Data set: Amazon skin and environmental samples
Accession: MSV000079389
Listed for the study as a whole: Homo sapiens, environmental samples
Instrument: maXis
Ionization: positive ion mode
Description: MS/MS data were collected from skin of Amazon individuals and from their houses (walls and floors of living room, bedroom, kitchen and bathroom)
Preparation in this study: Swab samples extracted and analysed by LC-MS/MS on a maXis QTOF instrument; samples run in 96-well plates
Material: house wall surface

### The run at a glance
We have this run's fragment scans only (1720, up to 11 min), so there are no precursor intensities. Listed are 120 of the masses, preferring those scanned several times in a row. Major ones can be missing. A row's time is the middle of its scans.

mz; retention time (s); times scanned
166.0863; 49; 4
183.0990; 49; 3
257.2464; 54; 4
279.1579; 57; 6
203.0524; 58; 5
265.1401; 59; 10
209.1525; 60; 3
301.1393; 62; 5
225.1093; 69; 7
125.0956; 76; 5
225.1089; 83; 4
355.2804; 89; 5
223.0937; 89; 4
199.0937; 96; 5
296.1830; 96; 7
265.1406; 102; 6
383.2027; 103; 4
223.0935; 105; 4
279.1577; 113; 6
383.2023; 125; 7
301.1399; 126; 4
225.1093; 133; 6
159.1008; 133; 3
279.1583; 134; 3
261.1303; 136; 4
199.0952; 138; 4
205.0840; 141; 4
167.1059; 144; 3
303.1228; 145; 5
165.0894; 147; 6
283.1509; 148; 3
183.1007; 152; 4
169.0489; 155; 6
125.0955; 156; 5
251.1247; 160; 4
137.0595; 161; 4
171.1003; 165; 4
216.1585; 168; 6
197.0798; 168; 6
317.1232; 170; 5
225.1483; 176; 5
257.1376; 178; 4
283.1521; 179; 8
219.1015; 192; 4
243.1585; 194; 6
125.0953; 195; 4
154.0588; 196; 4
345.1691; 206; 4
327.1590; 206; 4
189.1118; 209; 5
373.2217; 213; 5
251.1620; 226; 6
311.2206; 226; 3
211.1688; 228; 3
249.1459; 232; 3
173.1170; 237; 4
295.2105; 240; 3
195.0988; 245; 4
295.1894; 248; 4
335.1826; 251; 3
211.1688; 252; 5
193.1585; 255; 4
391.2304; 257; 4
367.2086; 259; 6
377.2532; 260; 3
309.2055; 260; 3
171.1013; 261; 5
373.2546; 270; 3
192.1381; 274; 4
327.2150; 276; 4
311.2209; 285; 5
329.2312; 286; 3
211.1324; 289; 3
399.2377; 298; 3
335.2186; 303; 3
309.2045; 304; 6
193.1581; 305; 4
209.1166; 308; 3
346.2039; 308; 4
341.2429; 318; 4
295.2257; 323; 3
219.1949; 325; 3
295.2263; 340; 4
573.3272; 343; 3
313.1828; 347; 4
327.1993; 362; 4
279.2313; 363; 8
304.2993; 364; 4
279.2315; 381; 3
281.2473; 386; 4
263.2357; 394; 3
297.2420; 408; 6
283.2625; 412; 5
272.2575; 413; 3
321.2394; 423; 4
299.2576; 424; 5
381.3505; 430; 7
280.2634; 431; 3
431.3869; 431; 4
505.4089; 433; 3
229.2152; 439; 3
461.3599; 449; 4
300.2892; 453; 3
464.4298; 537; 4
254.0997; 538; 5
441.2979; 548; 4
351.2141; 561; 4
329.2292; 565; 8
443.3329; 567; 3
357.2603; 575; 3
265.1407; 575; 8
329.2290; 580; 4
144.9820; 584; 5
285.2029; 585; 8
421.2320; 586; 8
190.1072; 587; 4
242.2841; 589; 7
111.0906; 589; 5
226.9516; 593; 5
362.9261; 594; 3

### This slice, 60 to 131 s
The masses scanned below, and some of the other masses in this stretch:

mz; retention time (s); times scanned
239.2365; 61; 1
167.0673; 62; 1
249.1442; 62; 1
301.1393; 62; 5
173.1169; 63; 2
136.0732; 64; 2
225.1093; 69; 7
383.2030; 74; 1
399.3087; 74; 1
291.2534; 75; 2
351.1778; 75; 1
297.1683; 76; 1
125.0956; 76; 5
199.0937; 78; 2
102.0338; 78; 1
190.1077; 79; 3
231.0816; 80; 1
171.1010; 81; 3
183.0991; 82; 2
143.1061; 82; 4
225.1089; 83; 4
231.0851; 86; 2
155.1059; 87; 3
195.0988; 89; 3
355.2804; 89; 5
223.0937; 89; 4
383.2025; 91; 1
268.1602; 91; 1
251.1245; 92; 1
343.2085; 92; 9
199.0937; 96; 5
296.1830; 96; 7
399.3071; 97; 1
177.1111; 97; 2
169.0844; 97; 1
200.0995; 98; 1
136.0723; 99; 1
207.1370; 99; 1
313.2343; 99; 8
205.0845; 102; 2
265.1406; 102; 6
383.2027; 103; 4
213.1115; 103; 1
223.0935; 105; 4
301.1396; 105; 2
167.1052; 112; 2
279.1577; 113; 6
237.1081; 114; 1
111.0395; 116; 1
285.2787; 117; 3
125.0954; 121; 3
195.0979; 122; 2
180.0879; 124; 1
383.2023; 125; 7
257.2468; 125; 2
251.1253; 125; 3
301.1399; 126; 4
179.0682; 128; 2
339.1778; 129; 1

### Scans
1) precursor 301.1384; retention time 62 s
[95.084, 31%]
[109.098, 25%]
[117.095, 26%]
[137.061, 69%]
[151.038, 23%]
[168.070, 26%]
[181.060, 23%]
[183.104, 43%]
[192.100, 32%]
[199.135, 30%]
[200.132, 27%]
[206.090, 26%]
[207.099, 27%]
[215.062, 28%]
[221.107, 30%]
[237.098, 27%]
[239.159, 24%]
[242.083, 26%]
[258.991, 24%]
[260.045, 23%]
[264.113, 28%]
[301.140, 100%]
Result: By mass alone: 137.061 C8H9O2+. No formula scored well. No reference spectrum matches.

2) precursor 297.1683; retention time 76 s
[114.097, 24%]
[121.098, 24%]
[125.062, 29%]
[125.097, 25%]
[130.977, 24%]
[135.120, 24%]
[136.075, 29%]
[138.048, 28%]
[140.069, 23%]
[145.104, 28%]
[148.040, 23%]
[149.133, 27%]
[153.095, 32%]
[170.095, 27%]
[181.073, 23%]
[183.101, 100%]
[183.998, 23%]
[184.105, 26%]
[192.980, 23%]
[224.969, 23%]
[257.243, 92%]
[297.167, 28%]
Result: By mass alone: 125.097 C8H13O+. No formula scored well. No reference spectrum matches.

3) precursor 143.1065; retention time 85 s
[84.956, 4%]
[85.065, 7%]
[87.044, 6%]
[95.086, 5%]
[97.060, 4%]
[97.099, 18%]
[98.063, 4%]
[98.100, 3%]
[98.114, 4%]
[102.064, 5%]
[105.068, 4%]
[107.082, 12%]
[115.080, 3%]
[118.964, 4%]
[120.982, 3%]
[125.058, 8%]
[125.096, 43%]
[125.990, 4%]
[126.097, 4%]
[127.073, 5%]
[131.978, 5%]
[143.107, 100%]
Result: Likely formula C8H14O2 ([M+H]+, ion C8H15O2+). A better scan would help confirm this. (p = 0.76).
Annotated peaks: 85.065 C5H9O+ (C3H6O lost) | 87.044 C4H7O2+ (C4H8 lost) | 95.086 C7H11+ (CH4O2 lost) | 125.096 C8H13O+ (H2O lost) | 143.107 C8H15O2+ precursor
Ranked candidates for C8H14O2 [M+H]+: 0.16 CCCC1CCCC(=O)O1 | 0.07 6,7-dimethyloxepan-2-one, CC1CCCC(=O)OC1C | 0.06 gamma-Octanolactone, CCCCC1CCC(=O)O1 | 0.71 other

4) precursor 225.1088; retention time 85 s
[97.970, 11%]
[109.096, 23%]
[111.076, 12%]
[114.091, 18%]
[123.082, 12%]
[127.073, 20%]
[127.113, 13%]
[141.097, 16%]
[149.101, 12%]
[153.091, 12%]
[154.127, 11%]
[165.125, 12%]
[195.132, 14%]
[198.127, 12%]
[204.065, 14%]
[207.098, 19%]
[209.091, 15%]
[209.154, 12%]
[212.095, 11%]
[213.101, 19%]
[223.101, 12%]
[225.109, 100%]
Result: Best ion formula, uncertain: C10H18NaO4+. The call may need more than this one scan. Some main peaks are unassigned, so the spectrum may be mixed.

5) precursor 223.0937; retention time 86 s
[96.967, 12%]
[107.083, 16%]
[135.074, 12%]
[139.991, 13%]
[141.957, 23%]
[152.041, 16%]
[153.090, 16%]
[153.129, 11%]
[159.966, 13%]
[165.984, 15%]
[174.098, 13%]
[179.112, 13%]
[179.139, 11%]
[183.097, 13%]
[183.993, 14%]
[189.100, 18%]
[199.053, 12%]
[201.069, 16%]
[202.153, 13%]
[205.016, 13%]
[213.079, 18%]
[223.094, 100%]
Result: Best ion formula, uncertain: C10H16NaO4+. A better scan would help confirm this. Some main peaks are unassigned, so the spectrum may be mixed.

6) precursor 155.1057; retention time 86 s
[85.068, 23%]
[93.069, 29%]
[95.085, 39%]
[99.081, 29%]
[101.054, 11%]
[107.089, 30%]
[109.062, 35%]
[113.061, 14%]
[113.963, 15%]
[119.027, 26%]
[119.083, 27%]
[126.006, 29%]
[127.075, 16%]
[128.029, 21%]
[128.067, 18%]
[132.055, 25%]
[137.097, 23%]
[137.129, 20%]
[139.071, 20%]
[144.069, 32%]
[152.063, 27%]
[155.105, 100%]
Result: Mass differences fit C2H4 to 127.075, C2H4O2 to 95.085. By mass alone: 137.097 C9H13O+, 113.061 C6H9O2+, 95.085 C7H11+. No formula scored well. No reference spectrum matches.

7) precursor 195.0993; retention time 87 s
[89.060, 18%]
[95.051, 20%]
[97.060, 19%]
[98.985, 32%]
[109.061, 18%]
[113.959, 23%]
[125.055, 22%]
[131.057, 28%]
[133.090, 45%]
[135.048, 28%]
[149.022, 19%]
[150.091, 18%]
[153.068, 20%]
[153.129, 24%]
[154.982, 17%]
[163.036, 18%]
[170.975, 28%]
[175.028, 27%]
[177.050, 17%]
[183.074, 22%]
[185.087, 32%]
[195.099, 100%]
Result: Composition C9H16NaO3+; not identified further. Another ion of the same compound would help confirm this. Some main peaks are unassigned, so the spectrum may be mixed.

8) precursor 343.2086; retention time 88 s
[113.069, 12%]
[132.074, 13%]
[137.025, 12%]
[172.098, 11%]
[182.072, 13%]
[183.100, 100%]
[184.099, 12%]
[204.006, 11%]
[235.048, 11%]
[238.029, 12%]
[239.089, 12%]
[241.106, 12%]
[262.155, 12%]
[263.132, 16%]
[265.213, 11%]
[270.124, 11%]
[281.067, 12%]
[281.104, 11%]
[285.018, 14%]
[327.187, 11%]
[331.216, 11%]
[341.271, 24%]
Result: Composition C16H32NaO6+; not identified further. A better scan would help confirm this. Some main peaks are unassigned, so the spectrum may be mixed.

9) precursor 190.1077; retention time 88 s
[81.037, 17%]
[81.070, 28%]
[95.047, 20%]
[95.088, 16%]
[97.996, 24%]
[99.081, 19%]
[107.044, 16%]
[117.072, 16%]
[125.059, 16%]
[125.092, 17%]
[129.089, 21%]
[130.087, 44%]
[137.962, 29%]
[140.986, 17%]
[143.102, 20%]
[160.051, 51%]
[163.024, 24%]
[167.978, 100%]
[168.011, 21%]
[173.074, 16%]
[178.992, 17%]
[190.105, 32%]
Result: Best ion formula, uncertain: C8H16NO4+. Some main peaks are unassigned, so the spectrum may be mixed.

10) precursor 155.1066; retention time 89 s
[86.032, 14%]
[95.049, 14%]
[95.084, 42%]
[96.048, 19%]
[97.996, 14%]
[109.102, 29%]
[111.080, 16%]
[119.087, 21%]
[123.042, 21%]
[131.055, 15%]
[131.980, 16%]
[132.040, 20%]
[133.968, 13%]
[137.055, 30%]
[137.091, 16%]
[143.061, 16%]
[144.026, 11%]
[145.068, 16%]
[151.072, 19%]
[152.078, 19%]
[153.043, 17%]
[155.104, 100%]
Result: Mass differences fit CH2O2 to 109.102, C2H4O2 to 95.084. By mass alone: 109.102 C8H13+. No formula scored well. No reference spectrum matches.

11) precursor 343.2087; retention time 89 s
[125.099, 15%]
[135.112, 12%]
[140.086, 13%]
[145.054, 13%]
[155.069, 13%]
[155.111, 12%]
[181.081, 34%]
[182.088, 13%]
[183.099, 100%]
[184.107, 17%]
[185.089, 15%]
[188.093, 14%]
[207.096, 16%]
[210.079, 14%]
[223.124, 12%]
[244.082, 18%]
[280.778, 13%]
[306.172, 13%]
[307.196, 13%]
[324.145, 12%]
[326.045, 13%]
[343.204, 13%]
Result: Composition C16H32NaO6+; not identified further. A better scan would help confirm this. Some main peaks are unassigned, so the spectrum may be mixed.

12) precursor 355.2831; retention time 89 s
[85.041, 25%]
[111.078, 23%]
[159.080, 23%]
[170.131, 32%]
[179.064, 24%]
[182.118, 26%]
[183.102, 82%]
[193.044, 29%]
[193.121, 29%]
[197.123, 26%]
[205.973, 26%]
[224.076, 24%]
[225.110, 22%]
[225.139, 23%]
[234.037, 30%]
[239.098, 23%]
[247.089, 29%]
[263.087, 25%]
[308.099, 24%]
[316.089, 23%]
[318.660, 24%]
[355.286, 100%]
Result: Best ion formula, uncertain: C21H39O4+. The call may need more than this one scan. Some main peaks are unassigned, so the spectrum may be mixed.

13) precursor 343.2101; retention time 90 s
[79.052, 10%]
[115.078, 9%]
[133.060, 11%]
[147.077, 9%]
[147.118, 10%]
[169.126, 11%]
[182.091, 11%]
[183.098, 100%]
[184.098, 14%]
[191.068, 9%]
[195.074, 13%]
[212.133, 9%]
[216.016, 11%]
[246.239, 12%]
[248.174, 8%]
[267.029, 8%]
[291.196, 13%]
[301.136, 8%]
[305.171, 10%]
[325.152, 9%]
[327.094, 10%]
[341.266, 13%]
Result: Best ion formula, uncertain: C16H32NaO6+. A better scan would help confirm this. (p = 0.69).
Annotated peaks: 147.118 C11H15+ | 183.098 C8H16NaO3+

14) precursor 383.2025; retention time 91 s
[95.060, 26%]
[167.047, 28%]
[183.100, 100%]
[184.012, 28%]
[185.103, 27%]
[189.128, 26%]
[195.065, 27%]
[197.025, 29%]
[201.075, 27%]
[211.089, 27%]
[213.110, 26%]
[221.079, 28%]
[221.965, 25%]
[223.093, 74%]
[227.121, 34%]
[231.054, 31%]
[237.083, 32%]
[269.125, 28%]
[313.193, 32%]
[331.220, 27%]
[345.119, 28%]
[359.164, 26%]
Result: By mass alone: 95.060 C5H7N2+. No formula scored well. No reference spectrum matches.

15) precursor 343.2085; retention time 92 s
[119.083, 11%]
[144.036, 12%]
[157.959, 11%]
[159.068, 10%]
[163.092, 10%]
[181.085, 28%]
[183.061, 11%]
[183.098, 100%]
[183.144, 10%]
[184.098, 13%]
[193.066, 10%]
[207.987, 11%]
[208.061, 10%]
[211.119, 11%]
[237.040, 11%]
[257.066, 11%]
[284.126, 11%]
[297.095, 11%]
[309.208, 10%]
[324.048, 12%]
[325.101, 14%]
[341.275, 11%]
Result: Best ion formula, uncertain: C16H32NaO6+. A better scan would help confirm this.

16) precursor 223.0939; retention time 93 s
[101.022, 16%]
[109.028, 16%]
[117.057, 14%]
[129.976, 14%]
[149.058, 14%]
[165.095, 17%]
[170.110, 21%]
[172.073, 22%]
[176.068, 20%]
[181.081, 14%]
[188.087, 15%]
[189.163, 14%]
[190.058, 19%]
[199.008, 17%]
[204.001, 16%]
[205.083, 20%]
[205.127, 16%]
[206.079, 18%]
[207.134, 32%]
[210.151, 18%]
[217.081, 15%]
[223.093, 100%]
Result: Best ion formula, uncertain: C10H16NaO4+. A better scan would help confirm this. Some main peaks are unassigned, so the spectrum may be mixed.

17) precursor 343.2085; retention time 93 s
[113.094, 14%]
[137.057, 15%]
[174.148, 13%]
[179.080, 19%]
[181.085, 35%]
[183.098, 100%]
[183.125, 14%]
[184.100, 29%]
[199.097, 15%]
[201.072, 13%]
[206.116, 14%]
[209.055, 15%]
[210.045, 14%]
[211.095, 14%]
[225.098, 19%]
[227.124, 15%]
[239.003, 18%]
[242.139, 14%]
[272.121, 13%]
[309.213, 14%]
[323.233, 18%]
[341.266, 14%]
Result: Best ion formula, uncertain: C16H32NaO6+. A better scan would help confirm this. Some main peaks are unassigned, so the spectrum may be mixed.

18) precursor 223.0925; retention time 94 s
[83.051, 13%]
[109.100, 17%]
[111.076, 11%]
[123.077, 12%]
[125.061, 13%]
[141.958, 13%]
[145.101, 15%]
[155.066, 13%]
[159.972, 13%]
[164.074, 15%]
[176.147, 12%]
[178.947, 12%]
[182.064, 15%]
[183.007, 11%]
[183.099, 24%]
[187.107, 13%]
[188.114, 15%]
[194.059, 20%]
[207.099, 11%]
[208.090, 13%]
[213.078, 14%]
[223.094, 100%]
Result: By mass alone: 109.100 C8H13+. No formula scored well. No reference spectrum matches.

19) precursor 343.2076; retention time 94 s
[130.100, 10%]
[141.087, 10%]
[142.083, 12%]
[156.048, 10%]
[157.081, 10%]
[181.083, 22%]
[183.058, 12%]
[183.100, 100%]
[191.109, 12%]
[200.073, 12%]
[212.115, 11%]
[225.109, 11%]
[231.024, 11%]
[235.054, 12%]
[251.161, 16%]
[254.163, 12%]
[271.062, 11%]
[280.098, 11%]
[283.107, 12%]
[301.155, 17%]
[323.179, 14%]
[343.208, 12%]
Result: Best ion formula, uncertain: C16H32NaO6+. A better scan would help confirm this.

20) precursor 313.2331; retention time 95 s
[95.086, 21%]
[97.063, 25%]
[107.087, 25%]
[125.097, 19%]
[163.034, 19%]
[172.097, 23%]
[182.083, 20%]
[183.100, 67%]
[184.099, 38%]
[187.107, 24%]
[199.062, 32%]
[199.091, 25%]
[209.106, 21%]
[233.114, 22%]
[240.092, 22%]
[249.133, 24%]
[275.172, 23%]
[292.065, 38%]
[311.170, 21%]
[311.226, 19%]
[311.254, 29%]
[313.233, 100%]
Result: By mass alone: 125.097 C8H13O+, 95.086 C7H11+. No formula scored well. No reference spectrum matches.

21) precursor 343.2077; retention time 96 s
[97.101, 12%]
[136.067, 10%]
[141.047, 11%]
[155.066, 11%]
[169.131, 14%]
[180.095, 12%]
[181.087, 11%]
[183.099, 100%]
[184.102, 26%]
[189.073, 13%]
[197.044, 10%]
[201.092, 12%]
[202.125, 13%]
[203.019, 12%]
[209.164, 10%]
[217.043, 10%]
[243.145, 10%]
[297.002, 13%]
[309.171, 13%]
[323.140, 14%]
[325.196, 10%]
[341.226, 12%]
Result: Mass differences fit H2O to 325.196. By mass alone: 97.101 C7H13+. No formula scored well. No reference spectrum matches.

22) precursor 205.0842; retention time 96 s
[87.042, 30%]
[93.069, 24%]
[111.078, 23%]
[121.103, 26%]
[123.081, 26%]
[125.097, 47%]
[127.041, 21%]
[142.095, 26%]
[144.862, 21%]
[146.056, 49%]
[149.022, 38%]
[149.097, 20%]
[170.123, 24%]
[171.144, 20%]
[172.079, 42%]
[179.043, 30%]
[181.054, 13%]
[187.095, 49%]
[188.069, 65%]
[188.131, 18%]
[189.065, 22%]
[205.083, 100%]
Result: Mass differences fit C4H8 to 149.022. By mass alone: 149.097 C10H13O+, 125.097 C8H13O+, 123.081 C8H11O+. No formula scored well. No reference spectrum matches.

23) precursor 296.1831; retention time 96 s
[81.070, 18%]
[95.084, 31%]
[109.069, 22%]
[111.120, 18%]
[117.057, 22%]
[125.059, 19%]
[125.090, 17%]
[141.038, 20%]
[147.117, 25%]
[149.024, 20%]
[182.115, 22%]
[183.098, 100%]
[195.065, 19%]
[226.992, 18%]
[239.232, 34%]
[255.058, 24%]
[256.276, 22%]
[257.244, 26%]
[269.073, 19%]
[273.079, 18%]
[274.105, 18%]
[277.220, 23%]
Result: By mass alone: 81.070 C6H9+. No formula scored well. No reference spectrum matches.

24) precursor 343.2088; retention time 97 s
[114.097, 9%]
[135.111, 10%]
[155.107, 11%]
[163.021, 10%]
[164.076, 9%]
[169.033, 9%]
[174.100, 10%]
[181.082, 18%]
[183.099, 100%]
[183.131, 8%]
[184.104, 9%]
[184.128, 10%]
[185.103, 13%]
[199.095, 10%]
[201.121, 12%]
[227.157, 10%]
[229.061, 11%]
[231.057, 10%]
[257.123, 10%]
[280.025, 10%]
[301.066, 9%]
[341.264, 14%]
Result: Best ion formula, uncertain: C16H32NaO6+. A better scan would help confirm this. (p = 0.55).
Annotated peaks: 155.107 C9H15O2+ | 163.021 C3H8NaO6+ | 183.099 C8H16NaO3+ | 199.095 C8H16NaO4+

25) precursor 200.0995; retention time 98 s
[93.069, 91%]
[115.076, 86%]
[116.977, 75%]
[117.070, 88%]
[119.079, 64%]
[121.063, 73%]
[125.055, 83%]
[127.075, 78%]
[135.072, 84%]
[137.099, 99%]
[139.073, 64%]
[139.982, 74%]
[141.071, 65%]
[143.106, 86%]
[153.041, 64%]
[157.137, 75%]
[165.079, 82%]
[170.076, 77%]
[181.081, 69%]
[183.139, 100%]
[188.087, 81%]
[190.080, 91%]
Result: No formula scored well. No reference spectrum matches.

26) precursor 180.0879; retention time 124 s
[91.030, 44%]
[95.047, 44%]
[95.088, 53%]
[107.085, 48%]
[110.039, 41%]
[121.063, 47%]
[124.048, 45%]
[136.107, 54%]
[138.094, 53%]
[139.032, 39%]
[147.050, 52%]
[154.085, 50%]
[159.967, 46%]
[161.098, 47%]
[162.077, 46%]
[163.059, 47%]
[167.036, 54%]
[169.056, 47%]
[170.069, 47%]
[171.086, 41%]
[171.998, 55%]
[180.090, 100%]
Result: Mass differences fit H2O to 162.077. By mass alone: 107.085 C8H11+. No formula scored well. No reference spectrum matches.

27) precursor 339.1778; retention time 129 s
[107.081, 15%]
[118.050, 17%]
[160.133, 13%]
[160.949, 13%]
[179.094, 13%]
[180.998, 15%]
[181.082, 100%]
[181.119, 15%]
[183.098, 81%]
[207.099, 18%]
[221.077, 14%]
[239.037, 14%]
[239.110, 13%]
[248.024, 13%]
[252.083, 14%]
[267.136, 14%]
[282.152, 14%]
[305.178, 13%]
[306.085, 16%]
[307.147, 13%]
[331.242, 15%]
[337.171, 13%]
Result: By mass alone: 118.050 C4H8NO3+, 107.081 C3H11N2O2+. No formula scored well. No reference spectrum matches.

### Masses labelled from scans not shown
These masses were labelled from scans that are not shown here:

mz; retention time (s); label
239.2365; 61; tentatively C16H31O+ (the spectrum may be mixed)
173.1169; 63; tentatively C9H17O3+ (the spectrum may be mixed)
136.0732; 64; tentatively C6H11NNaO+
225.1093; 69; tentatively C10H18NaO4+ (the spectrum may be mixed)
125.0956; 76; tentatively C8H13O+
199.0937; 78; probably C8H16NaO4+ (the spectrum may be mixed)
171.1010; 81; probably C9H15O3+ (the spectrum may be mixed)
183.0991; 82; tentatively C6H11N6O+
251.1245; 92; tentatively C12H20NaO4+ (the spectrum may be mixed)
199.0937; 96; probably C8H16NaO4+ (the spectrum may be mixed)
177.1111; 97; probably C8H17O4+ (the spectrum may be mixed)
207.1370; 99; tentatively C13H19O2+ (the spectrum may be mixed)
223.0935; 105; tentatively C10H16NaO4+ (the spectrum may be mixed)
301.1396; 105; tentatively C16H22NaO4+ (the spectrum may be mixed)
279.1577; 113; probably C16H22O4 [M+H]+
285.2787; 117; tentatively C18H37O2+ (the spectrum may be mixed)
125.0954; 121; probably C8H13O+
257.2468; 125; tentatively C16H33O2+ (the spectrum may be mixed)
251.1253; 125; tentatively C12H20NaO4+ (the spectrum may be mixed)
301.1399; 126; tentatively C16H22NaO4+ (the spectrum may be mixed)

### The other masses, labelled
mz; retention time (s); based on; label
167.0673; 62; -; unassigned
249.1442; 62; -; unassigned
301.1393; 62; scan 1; unassigned
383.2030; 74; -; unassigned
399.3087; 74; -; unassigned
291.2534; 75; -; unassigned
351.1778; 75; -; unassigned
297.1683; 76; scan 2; unassigned
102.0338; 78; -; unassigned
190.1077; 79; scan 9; tentatively C8H16NO4+ (the spectrum may be mixed)
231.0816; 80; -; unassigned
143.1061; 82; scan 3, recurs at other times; probably C8H14O2 [M+H]+ (perhaps background, or a peak's tail)
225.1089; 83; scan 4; tentatively C10H18NaO4+ (the spectrum may be mixed)
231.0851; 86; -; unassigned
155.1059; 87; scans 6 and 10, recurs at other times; unassigned (perhaps background, or a peak's tail)
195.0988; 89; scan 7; probably C9H16NaO3+ (the spectrum may be mixed)
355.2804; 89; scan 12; tentatively C21H39O4+ (the spectrum may be mixed)
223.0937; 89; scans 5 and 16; tentatively C10H16NaO4+ (the spectrum may be mixed)
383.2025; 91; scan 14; unassigned
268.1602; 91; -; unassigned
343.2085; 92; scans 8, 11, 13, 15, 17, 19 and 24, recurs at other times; probably C16H32NaO6+ (the spectrum may be mixed) (perhaps background, or a peak's tail)
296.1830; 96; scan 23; unassigned
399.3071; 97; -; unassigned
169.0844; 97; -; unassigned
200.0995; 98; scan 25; unassigned
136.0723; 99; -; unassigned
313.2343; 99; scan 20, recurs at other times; unassigned (perhaps background, or a peak's tail)
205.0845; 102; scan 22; unassigned
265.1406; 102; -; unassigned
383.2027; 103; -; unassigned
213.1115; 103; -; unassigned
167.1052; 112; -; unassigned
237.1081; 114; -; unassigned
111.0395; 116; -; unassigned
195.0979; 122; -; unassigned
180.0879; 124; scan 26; unassigned
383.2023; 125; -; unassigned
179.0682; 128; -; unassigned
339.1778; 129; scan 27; unassigned